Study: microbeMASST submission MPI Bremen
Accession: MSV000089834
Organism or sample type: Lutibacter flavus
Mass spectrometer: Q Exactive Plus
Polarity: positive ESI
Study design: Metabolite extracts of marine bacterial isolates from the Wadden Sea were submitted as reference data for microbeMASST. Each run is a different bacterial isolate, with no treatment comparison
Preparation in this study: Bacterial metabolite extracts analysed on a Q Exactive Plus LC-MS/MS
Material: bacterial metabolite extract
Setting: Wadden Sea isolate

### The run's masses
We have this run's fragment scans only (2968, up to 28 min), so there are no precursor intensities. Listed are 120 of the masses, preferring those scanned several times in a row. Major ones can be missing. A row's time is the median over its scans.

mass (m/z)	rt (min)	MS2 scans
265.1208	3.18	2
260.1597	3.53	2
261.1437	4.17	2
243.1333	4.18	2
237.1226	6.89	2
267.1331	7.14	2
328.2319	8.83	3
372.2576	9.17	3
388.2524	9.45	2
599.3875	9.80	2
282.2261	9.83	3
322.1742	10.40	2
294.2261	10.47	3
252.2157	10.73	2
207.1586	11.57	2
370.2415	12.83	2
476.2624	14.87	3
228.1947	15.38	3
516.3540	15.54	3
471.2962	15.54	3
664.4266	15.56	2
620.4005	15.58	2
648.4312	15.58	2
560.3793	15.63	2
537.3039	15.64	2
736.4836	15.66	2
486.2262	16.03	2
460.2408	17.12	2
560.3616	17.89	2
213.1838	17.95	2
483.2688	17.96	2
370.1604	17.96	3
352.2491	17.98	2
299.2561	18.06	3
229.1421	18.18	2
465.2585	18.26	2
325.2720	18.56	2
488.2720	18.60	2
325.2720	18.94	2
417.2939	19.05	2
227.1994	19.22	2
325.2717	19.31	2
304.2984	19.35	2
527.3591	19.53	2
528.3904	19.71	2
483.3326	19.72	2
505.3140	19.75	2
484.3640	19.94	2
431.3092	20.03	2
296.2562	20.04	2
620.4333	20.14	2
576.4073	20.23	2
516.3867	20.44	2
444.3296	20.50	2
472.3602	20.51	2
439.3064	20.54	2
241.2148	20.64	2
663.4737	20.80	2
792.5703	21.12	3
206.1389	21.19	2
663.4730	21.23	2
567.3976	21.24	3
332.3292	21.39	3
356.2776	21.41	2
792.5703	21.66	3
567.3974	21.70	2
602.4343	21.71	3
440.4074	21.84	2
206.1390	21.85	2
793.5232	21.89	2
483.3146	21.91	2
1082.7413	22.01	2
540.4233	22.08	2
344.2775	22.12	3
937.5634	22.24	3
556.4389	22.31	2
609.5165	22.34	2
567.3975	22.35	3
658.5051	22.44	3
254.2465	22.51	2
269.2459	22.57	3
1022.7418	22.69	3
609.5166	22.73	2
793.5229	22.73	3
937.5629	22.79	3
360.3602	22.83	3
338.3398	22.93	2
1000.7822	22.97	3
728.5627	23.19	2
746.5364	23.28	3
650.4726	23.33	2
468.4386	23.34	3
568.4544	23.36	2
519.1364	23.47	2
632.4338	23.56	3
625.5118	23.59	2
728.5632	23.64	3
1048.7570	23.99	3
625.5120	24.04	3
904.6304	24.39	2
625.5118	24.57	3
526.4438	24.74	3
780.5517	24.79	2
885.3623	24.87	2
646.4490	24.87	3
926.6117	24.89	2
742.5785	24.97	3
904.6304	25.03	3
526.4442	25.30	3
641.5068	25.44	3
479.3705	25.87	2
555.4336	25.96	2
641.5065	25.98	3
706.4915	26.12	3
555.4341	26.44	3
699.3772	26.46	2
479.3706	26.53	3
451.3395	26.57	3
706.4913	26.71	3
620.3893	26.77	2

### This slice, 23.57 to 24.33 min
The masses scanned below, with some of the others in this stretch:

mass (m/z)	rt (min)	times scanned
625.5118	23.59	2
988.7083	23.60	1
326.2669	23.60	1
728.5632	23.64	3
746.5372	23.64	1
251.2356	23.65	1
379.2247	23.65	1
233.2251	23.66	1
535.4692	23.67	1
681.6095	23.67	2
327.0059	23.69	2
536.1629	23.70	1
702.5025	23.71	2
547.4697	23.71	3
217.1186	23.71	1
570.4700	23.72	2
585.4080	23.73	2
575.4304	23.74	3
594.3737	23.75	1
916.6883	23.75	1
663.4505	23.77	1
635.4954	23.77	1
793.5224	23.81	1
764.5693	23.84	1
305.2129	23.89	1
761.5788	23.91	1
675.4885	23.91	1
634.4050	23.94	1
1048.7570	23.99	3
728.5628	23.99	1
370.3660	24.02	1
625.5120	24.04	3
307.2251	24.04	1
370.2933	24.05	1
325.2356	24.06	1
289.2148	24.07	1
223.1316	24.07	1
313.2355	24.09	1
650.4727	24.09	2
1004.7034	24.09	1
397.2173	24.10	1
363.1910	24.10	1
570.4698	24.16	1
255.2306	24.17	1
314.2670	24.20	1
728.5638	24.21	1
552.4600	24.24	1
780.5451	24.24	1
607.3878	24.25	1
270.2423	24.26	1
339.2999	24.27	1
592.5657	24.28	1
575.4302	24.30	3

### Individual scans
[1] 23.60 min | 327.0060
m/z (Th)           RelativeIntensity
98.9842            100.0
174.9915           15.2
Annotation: Best ion formula, uncertain: C9H19Cl3O4P+.

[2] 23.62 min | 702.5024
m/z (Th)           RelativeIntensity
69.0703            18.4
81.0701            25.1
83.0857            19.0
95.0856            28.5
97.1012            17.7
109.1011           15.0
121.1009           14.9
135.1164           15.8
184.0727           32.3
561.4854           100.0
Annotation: The ion is C38H73NO8P+. Estimated probability 1.00. Class: Glycerophospholipids.
Fragment ions: 69.0703 C5H9+ | 81.0701 C6H9+ | 83.0857 C6H11+ | 95.0856 C7H11+ | 97.1012 C7H13+ | 109.1011 C8H13+ | 121.1009 C9H13+ | 135.1164 C10H15+ | 184.0727 C5H15NO4P+ | 561.4854 C36H65O4+

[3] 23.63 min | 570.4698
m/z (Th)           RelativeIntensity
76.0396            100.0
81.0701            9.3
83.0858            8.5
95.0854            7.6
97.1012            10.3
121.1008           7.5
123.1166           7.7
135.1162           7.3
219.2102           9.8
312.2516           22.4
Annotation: Best ion formula, uncertain: C33H64NO6+. Estimated probability 0.80. Class: Carboxylic acids and derivatives.
Fragment ions: 76.0396 C2H6NO2+ | 81.0701 C6H9+ | 83.0858 C6H11+ | 95.0854 C7H11+ | 97.1012 C7H13+ | 121.1008 C9H13+ | 123.1166 C9H15+ | 135.1162 C10H15+ | 219.2102 C16H27+ | 312.2516 C18H34NO3+

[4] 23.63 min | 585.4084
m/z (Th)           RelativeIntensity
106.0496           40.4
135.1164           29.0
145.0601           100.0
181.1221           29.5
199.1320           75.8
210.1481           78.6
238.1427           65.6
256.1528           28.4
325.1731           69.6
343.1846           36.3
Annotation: C31H57N2O8+; most likely C31H56N2O8 as [M+H]+. No structure assigned. Estimated probability 0.93. Class: Carboxylic acids and derivatives.
Fragment ions: 106.0496 C3H8NO3+ | 135.1164 C10H15+ | 145.0601 C5H9N2O3+ | 181.1221 C11H17O2+ | 199.1320 C11H19O3+ | 210.1481 C12H20NO2+ | 238.1427 C13H20NO3+ | 343.1846 C16H27N2O6+

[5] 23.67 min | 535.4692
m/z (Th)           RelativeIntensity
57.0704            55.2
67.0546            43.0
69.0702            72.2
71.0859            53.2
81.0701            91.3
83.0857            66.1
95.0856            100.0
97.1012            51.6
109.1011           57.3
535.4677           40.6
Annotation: The ion is C34H63O4+. Estimated probability 1.00. Class: Glycerolipids.
Fragment ions: 57.0704 C4H9+ | 67.0546 C5H7+ | 69.0702 C5H9+ | 71.0859 C5H11+ | 81.0701 C6H9+ | 83.0857 C6H11+ | 95.0856 C7H11+ | 97.1012 C7H13+ | 109.1011 C8H13+ | 535.4677 C34H63O4+ (precursor)

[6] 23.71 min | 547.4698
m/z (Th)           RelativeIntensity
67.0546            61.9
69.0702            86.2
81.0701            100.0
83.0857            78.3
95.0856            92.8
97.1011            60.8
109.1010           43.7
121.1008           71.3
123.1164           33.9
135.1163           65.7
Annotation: The ion is C35H63O4+. Estimated probability 0.99. Class: Glycerolipids.
Fragment ions: 67.0546 C5H7+ | 69.0702 C5H9+ | 81.0701 C6H9+ | 83.0857 C6H11+ | 95.0856 C7H11+ | 97.1011 C7H13+ | 109.1010 C8H13+ | 121.1008 C9H13+ | 123.1164 C9H15+ | 135.1163 C10H15+

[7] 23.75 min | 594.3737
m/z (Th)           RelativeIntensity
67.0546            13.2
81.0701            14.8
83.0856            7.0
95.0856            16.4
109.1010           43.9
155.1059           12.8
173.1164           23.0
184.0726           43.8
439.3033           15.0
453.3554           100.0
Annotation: The ion is C29H57NO9P+. Estimated probability 0.99. Class: Glycerophospholipids.
Fragment ions: 67.0546 C5H7+ | 81.0701 C6H9+ | 83.0856 C6H11+ | 95.0856 C7H11+ | 109.1010 C8H13+ | 155.1059 C9H15O2+ | 173.1164 C9H17O3+ | 184.0726 C5H15NO4P+ | 439.3033 C25H43O6+ | 453.3554 C27H49O5+

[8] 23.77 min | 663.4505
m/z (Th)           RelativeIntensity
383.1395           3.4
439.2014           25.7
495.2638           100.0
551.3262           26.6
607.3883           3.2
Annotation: Tris(2,4-di-tert-butylphenyl)phosphate, C42H63O4P, [M+H]+, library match (level 2). SMILES CC(C)(C)c1ccc(OP(=O)(Oc2ccc(C(C)(C)C)cc2C(C)(C)C)Oc2ccc(C(C)(C)C)cc2C(C)(C)C)c(C(C)(C)C)c1. (Organic acids and derivatives / Organic phosphoric acids and derivatives).
Fragment ions: 383.1395 C22H24O4P+ | 439.2014 C26H32O4P+ | 495.2638 C30H40O4P+ | 551.3262 C34H48O4P+ | 607.3883 C38H56O4P+ (C4H8 lost)

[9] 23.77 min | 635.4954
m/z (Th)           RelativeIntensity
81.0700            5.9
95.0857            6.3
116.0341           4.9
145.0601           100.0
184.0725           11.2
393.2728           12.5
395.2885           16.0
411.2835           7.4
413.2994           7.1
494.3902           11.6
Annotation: Best ion formula, uncertain: C37H67N2O6+. Estimated probability 0.68.
Ranked candidates for C37H68N2O7 [M+H-H2O]+: CC(C)CCCCCCCC=CCCC(=O)OC(CCCCCCCCCCCC(C)C)CC(=O)NCC(=O)NC(CO)C(=O)O, p=0.25 | CCCCCCCC=CC(CCCCCCC(=O)NCC(=O)NC(CO)C(=O)O)OC(=O)CCCCCCCCCCCCCC, p=0.07 | not listed, p=0.68
Fragment ions: 81.0700 C6H9+ | 95.0857 C7H11+ | 116.0341 C4H6NO3+ | 145.0601 C5H9N2O3+ | 393.2728 C22H37N2O4+ | 395.2885 C22H39N2O4+ | 411.2835 C22H39N2O5+ | 413.2994 C22H41N2O5+

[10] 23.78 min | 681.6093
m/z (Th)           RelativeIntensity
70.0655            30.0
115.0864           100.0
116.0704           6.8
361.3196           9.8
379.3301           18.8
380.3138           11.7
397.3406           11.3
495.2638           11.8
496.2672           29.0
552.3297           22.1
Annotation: C41H81N2O5+; most likely C41H80N2O5 as [M+H]+. No structure assigned. Estimated probability 1.00. Class: Carboxylic acids and derivatives.
Ranked candidates for C41H80N2O5 [M+H]+: CCCCCCCCCCCCCCCCCC(=O)OC(CCCCCCCCCCCCCCC)CC(=O)NC(CCCN)C(=O)O, p=0.43 | CCCCCCCCCCCCCCCCCC(=O)OC(CCCCCCCCC)CCCCCCCC(=O)NC(CCCN)C(=O)O, p=0.06 | not listed, p=0.51
Fragment ions: 70.0655 C4H8N+ | 115.0864 C5H11N2O+ | 116.0704 C5H10NO2+ | 361.3196 C23H41N2O+ | 379.3301 C23H43N2O2+ | 380.3138 C23H42NO3+ | 397.3406 C23H45N2O3+

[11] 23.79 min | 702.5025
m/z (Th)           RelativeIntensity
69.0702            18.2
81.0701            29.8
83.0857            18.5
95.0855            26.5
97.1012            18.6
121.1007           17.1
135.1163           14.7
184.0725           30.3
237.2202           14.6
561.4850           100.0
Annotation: The ion is C38H73NO8P+. Estimated probability 1.00. Class: Glycerophospholipids.
Fragment ions: 69.0702 C5H9+ | 81.0701 C6H9+ | 83.0857 C6H11+ | 95.0855 C7H11+ | 97.1012 C7H13+ | 121.1007 C9H13+ | 135.1163 C10H15+ | 184.0725 C5H15NO4P+ | 237.2202 C16H29O+ | 561.4850 C36H65O4+

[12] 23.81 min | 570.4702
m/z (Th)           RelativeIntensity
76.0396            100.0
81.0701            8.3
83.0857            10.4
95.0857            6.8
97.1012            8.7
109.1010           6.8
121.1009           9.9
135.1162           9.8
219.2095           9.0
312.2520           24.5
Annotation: Best ion formula, uncertain: C33H64NO6+. Estimated probability 0.80. Class: Carboxylic acids and derivatives.
Fragment ions: 76.0396 C2H6NO2+ | 81.0701 C6H9+ | 83.0857 C6H11+ | 95.0857 C7H11+ | 97.1012 C7H13+ | 109.1010 C8H13+ | 121.1009 C9H13+ | 135.1162 C10H15+ | 219.2095 C16H27+ | 312.2520 C18H34NO3+

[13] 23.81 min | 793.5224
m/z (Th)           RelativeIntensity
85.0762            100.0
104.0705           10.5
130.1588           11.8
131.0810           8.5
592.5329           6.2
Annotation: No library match. No formula scored well. Low-mass fragments fit 131.0810 C5H11N2O2+, 130.1588 C8H20N+, 104.0705 C4H10NO2+, 85.0762 C4H9N2+.

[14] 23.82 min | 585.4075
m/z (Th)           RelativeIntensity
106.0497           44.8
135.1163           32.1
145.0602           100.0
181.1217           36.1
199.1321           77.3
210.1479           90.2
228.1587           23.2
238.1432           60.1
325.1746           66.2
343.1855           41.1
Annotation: C31H57N2O8+; most likely C31H56N2O8 as [M+H]+. No structure assigned. Estimated probability 0.93. Class: Carboxylic acids and derivatives.
Fragment ions: 106.0497 C3H8NO3+ | 135.1163 C10H15+ | 145.0602 C5H9N2O3+ | 181.1217 C11H17O2+ | 199.1321 C11H19O3+ | 210.1479 C12H20NO2+ | 228.1587 C12H22NO3+ | 238.1432 C13H20NO3+ | 325.1746 C16H25N2O5+ | 343.1855 C16H27N2O6+

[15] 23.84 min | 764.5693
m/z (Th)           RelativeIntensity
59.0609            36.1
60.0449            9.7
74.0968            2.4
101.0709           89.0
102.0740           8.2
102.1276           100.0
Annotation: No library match. No formula scored well. Low-mass fragments fit 102.1276 C6H16N+, 101.0709 C4H9N2O+, 60.0449 C2H6NO+, 59.0609 C2H7N2+.

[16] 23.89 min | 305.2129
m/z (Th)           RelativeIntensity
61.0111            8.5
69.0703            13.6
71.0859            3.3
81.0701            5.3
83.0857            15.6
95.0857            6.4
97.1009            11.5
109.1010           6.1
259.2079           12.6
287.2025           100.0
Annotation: C16H33O3S+; most likely C16H32O3S as [M+H]+. No structure assigned. Estimated probability 0.96.
Fragment ions: 61.0111 C2H5S+ | 69.0703 C5H9+ | 81.0701 C6H9+ | 83.0857 C6H11+ | 95.0857 C7H11+ | 97.1009 C7H13+ | 109.1010 C8H13+ | 259.2079 C15H31OS+ (CH2O2 lost) | 287.2025 C16H31O2S+ (H2O lost)

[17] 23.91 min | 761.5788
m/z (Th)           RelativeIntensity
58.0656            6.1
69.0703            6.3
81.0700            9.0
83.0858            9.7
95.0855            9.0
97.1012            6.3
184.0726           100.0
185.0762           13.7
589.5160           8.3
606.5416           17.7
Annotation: Best ion formula, uncertain: C41H82N2O8P+.
Fragment ions: 58.0656 C3H8N+ | 69.0703 C5H9+ | 81.0700 C6H9+ | 83.0858 C6H11+ | 95.0855 C7H11+ | 97.1012 C7H13+ | 184.0726 C5H15NO4P+

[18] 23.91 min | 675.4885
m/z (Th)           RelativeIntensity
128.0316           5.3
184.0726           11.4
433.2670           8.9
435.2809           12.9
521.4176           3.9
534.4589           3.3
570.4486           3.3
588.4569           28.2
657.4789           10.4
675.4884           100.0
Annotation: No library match. Tentative formulas, best first: C37H68N2NaO7+ 0.73. Top candidate: [M+Na]+ of C37H68N2O7. Assuming C37H68N2NaO7+: peaks explained: 657.4789 C37H66N2NaO6+, 588.4569 C34H63NNaO5+, 435.2809 C22H40N2NaO5+, 433.2670 C22H38N2NaO5+, 128.0316 C3H7NNaO3+. Losses from the precursor: H2O to 657.4789.

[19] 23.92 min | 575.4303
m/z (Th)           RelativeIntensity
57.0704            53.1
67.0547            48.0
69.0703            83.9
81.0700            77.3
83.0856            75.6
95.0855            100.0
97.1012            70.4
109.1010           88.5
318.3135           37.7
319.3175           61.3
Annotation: Best ion formula, uncertain: C32H63O6S+. Another ion of the same compound would help confirm this. Estimated probability 0.76.
Fragment ions: 57.0704 C4H9+ | 67.0547 C5H7+ | 69.0703 C5H9+ | 81.0700 C6H9+ | 83.0856 C6H11+ | 95.0855 C7H11+ | 97.1012 C7H13+ | 109.1010 C8H13+

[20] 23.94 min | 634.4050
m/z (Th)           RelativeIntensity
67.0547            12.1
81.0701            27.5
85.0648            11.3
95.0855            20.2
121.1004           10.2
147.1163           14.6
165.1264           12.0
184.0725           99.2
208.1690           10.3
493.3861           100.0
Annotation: The ion is C32H61NO9P+. Estimated probability 0.96. Class: Glycerophospholipids.
Fragment ions: 67.0547 C5H7+ | 81.0701 C6H9+ | 85.0648 C5H9O+ | 95.0855 C7H11+ | 121.1004 C9H13+ | 147.1163 C11H15+ | 165.1264 C11H17O+ | 184.0725 C5H15NO4P+ | 208.1690 C13H22NO+ | 493.3861 C30H53O5+

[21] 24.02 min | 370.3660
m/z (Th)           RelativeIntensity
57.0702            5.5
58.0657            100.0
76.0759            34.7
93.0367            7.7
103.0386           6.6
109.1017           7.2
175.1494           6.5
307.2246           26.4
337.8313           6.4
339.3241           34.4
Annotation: C23H48NO2+; most likely C23H47NO2 as [M+H]+. No structure assigned. Estimated probability 0.96.
Ranked candidates for C23H47NO2 [M+H]+: CCCCCCCCCCCCCCCCCCCC(=O)N(C)CCO (in silico), p=0.06 | N-(2-hydroxypropyl)icosanamide, CCCCCCCCCCCCCCCCCCCC(=O)NCC(C)O, p=0.04 | N-(2-hydroxyethyl)-N,3,7,11,15-pentamethylhexadecanamide, CC(C)CCCC(C)CCCC(C)CCCC(C)CC(=O)N(C)CCO, p=0.03 | not listed, p=0.87
Fragment ions: 57.0702 C4H9+ | 58.0657 C3H8N+ | 76.0759 C3H10NO+ | 109.1017 C8H13+ | 339.3241 C22H43O2+ (CH5N lost)

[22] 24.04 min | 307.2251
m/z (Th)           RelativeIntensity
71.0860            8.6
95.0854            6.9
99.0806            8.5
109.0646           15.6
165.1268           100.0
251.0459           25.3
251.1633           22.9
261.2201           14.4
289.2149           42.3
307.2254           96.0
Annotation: The ion is C19H31O3+. Estimated probability 1.00.
Fragment ions: 71.0860 C5H11+ | 95.0854 C7H11+ | 99.0806 C6H11O+ | 109.0646 C7H9O+ | 165.1268 C11H17O+ | 251.1633 C15H23O3+ (C4H8 lost) | 261.2201 C18H29O+ (CH2O2 lost) | 289.2149 C19H29O2+ (H2O lost) | 307.2254 C19H31O3+ (precursor)

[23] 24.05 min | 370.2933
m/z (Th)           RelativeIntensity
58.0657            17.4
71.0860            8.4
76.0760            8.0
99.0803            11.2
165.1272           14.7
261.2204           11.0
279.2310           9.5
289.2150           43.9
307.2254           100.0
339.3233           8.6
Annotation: The ion is C21H40NO4+. Estimated probability 0.99.
Fragment ions: 71.0860 C5H11+ | 99.0803 C6H11O+ | 165.1272 C11H17O+ | 261.2204 C18H29O+ | 279.2310 C18H31O2+ (C3H9NO2 lost) | 289.2150 C19H29O2+ | 307.2254 C19H31O3+

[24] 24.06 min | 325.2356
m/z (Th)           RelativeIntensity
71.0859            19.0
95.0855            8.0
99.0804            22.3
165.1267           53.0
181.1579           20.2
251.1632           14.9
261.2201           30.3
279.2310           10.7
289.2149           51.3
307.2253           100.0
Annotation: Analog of FA 18:2;O; mass difference +27.9949, +CO. Likely C19H32O4, observed as [M+H]+. The link is tentative.
Fragment ions: 95.0855 C7H11+ | 99.0804 C6H11O+ | 165.1267 C11H17O+ | 181.1579 C12H21O+ | 251.1632 C15H23O3+ (C4H10O lost) | 261.2201 C18H29O+ (CH2O2 + H2O lost) | 279.2310 C18H31O2+ (CH2O2 lost) | 289.2149 C19H29O2+ (2 H2O lost) | 307.2253 C19H31O3+ (H2O lost)

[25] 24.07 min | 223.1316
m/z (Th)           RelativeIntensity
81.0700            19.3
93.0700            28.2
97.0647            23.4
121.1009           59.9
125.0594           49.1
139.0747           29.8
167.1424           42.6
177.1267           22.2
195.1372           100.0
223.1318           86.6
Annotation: The ion is C13H19O3+. Estimated probability 1.00.
Fragment ions: 81.0700 C6H9+ | 93.0700 C7H9+ | 97.0647 C6H9O+ | 121.1009 C9H13+ | 125.0594 C7H9O2+ (C6H10O lost) | 139.0747 C8H11O2+ (C5H8O lost) | 167.1424 C11H19O+ (C2O2 lost) | 177.1267 C12H17O+ (CH2O2 lost) | 195.1372 C12H19O2+ (CO lost) | 223.1318 C13H19O3+ (precursor)

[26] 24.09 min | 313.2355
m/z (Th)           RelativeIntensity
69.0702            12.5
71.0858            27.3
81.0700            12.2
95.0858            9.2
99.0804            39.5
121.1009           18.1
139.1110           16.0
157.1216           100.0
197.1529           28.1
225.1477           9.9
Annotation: The ion is C18H33O4+. Estimated probability 1.00.
Fragment ions: 69.0702 C5H9+ | 71.0858 C5H11+ | 81.0700 C6H9+ | 95.0858 C7H11+ | 99.0804 C6H11O+ | 121.1009 C9H13+ | 139.1110 C9H15O+ | 157.1216 C9H17O2+ | 197.1529 C12H21O2+ | 225.1477 C13H21O3+ (C5H12O lost)

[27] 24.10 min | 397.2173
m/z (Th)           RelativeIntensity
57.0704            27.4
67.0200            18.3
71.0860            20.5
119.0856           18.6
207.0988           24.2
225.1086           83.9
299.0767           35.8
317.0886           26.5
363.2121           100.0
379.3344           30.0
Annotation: C19H34NaO7+; most likely C19H34O7 as [M+Na]+. No structure assigned.

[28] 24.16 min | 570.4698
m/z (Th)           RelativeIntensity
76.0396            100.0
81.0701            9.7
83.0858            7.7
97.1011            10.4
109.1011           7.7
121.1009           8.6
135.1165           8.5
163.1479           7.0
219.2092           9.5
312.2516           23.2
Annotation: C33H64NO6+; most likely C33H63NO6 as [M+H]+. No structure assigned. Estimated probability 0.80. Class: Carboxylic acids and derivatives.
Fragment ions: 76.0396 C2H6NO2+ | 81.0701 C6H9+ | 83.0858 C6H11+ | 97.1011 C7H13+ | 109.1011 C8H13+ | 121.1009 C9H13+ | 135.1165 C10H15+ | 163.1479 C12H19+ | 312.2516 C18H34NO3+

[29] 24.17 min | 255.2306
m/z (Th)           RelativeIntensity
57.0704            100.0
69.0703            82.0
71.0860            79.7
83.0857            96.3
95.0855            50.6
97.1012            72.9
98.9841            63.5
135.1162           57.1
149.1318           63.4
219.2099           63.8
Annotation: The ion is C16H31O2+. Estimated probability 1.00. Class: Fatty Acyls.
Fragment ions: 57.0704 C4H9+ | 69.0703 C5H9+ | 71.0860 C5H11+ | 83.0857 C6H11+ | 95.0855 C7H11+ | 97.1012 C7H13+ | 135.1162 C10H15+ | 219.2099 C16H27+ (2 H2O lost)

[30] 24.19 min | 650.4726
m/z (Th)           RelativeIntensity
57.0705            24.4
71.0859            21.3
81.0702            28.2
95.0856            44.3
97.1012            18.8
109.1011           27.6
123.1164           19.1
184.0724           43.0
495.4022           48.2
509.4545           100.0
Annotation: The ion is C34H69NO8P+. Estimated probability 1.00. Class: Glycerophospholipids.
Fragment ions: 57.0705 C4H9+ | 71.0859 C5H11+ | 81.0702 C6H9+ | 95.0856 C7H11+ | 97.1012 C7H13+ | 109.1011 C8H13+ | 123.1164 C9H15+ | 184.0724 C5H15NO4P+ | 495.4022 C30H55O5+ | 509.4545 C32H61O4+

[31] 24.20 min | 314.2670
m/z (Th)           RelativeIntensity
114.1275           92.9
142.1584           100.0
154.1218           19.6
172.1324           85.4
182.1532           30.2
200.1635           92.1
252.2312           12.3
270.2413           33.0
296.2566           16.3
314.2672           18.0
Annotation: Best ion formula, uncertain: C18H36NO3+. Estimated probability 0.81.
Fragment ions: 114.1275 C7H16N+ | 142.1584 C9H20N+ | 154.1218 C9H16NO+ | 172.1324 C9H18NO2+ | 182.1532 C11H20NO+ | 200.1635 C11H22NO2+ | 252.2312 C16H30NO+ (C2H6O2 lost) | 270.2413 C16H32NO2+ (C2H4O lost) | 314.2672 C18H36NO3+ (precursor)

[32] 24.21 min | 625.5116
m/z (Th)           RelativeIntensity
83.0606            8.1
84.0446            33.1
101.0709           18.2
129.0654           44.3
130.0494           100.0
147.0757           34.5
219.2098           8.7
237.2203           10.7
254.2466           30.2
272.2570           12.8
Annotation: C36H69N2O6+; most likely C36H68N2O6 as [M+H]+. No structure assigned. Estimated probability 0.93. Class: Carboxylic acids and derivatives.
Ranked candidates for C36H68N2O6 [M+H]+: CC(C)CCCCCCCCCCCC(=O)OC(CCCCCCCCCCC(C)C)CC(=O)NC(CCC(N)=O)C(=O)O (in silico), p=0.11 | CCCCCCCCCCCCCC(CC(=O)NC(CCC(N)=O)C(=O)O)OC(=O)CCCCCCCCCCCC(C)C (in silico), p=0.04 | not listed, p=0.85
Fragment ions: 83.0606 C4H7N2+ | 84.0446 C4H6NO+ | 101.0709 C4H9N2O+ | 129.0654 C5H9N2O2+ | 130.0494 C5H8NO3+ | 147.0757 C5H11N2O3+ | 219.2098 C16H27+ | 237.2203 C16H29O+ | 254.2466 C16H32NO+ | 272.2570 C16H34NO2+

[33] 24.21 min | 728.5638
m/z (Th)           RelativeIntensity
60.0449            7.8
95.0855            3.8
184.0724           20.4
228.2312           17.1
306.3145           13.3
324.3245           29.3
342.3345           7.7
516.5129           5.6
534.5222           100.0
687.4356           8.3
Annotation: C41H78NO9+; most likely C41H77NO9 as [M+H]+. No structure assigned. Estimated probability 0.71. Class: Sphingolipids.
Fragment ions: 60.0449 C2H6NO+ | 228.2312 C14H30NO+ | 306.3145 C21H40N+ | 324.3245 C21H42NO+ | 516.5129 C35H66NO+ | 534.5222 C35H68NO2+

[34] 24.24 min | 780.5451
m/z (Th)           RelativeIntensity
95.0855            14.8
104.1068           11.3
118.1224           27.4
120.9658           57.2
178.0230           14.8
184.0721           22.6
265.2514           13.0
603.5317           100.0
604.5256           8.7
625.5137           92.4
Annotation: C42H80NNaO8P+; most likely C42H80NO8P as [M+Na]+. No structure assigned. Estimated probability 0.88. Class: Glycerophospholipids.
Ranked candidates for C42H80NO8P [M+Na]+: PE-NMe(18:1(11Z)/18:1(9Z)), CCCCCCC=CCCCCCCCCCC(=O)OCC(COP(=O)(O)OCCNC)OC(=O)CCCCCCCC=CCCCCCCCC, p=0.15 | PE-NMe(16:0/20:2(11Z,14Z)), CCCCCC=CCC=CCCCCCCCCCC(=O)OC(COC(=O)CCCCCCCCCCCCCCC)COP(=O)(O)OCCNC, p=0.04 | PE-NMe(20:2(11Z,14Z)/16:0), CCCCCC=CCC=CCCCCCCCCCC(=O)OCC(COP(=O)(O)OCCNC)OC(=O)CCCCCCCCCCCCCCC, p=0.04 | not listed, p=0.77
Fragment ions: 95.0855 C7H11+ | 104.1068 C5H14NO+ | 118.1224 C6H16NO+ | 178.0230 C3H10NNaO4P+ | 265.2514 C18H33O+ | 604.5256 C36H71NNaO4+

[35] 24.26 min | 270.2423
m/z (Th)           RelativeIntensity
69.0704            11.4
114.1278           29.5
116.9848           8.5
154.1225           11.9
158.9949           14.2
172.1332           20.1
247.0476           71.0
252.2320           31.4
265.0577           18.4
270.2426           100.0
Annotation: The ion is C16H32NO2+.

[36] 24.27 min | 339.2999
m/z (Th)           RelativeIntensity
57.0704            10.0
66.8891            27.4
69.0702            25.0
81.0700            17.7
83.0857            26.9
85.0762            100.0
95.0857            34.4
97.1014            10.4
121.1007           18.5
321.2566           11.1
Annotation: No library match. Tentative formulas, best first: C20H39N2O2+ 0.29. Low-mass fragments fit 121.1007 C9H13+, 97.1014 C7H13+, 95.0857 C7H11+, 85.0762 C4H9N2+, 83.0857 C6H11+, 81.0700 C6H9+, 69.0702 C5H9+, 57.0704 C4H9+.

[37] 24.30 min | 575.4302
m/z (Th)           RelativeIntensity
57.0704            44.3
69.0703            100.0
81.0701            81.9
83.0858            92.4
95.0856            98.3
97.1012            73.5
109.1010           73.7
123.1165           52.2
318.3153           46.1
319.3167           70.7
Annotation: Best ion formula, uncertain: C32H63O6S+. Another ion of the same compound would help confirm this. Estimated probability 0.83.
Fragment ions: 57.0704 C4H9+ | 69.0703 C5H9+ | 81.0701 C6H9+ | 83.0858 C6H11+ | 95.0856 C7H11+ | 97.1012 C7H13+ | 109.1010 C8H13+ | 123.1165 C9H15+

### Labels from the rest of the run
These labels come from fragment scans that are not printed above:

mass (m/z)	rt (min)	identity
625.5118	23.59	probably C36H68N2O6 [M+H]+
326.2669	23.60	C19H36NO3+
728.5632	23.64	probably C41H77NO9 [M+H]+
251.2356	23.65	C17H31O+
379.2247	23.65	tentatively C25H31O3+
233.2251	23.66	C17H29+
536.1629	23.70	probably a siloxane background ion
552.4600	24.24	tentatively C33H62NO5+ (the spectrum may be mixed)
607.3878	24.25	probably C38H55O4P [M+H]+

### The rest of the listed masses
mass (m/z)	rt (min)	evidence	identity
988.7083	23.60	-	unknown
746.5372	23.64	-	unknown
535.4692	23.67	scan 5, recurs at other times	C34H63O4+ (perhaps background, or a peak's tail)
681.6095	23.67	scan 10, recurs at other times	probably C41H80N2O5 [M+H]+ (perhaps background, or a peak's tail)
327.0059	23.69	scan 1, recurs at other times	tentatively C9H19Cl3O4P+ (perhaps background, or a peak's tail)
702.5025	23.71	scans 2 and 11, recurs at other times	C38H73NO8P+ (perhaps background, or a peak's tail)
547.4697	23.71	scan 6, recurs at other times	C35H63O4+ (perhaps background, or a peak's tail)
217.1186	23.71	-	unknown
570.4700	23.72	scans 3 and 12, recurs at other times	tentatively C33H64NO6+ (perhaps background, or a peak's tail)
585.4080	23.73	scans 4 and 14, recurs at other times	probably C31H56N2O8 [M+H]+ (perhaps background, or a peak's tail)
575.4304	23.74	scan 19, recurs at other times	tentatively C32H63O6S+ (perhaps background, or a peak's tail)
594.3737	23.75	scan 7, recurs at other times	C29H57NO9P+ (perhaps background, or a peak's tail)
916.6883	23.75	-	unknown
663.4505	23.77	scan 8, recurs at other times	putatively Tris(2,4-di-tert-butylphenyl)phosphate, C42H63O4P [M+H]+, usually a lab contaminant (perhaps background, or a peak's tail)
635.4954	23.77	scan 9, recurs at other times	tentatively C37H67N2O6+ (perhaps background, or a peak's tail)
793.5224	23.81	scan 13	unknown
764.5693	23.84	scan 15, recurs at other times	unknown (perhaps background, or a peak's tail)
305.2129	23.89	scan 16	probably C16H32O3S [M+H]+
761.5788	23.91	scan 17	tentatively C41H82N2O8P+
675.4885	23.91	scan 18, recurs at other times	unknown (perhaps background, or a peak's tail)
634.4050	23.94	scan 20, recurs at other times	C32H61NO9P+ (perhaps background, or a peak's tail)
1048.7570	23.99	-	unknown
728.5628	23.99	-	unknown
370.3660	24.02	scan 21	probably C23H47NO2 [M+H]+
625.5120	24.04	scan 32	probably C36H68N2O6 [M+H]+
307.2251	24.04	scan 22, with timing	probably [M+H-H2O]+ of the molecule that gives 325.2356 (C19H32O4)
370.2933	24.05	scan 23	C21H40NO4+
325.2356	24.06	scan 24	probably C19H32O4 [M+H]+
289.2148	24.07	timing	probably [M+H-2H2O]+ of the molecule that gives 325.2356 (C19H32O4)
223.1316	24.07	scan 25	C13H19O3+
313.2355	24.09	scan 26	C18H33O4+
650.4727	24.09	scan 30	C34H69NO8P+
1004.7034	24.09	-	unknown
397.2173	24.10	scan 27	probably C19H34O7 [M+Na]+
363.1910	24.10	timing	probably [M+K]+ of the molecule that gives 325.2356 (C19H32O4)
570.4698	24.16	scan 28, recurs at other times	probably C33H63NO6 [M+H]+ (perhaps background, or a peak's tail)
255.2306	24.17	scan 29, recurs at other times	C16H31O2+ (perhaps background, or a peak's tail)
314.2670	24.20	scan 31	tentatively C18H36NO3+
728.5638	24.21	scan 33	probably C41H77NO9 [M+H]+
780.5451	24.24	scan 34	probably C42H80NO8P [M+Na]+
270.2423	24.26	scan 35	probably C16H32NO2+
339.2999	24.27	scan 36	unknown
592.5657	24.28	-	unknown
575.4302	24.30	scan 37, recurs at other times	tentatively C32H63O6S+ (perhaps background, or a peak's tail)

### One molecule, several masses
- At 24.06 min, 4 masses probably come from one molecule, C19H32O4: 325.2356 [M+H]+, 363.1910 [M+K]+, 307.2251 [M+H-H2O]+ and 289.2148 [M+H-2H2O]+.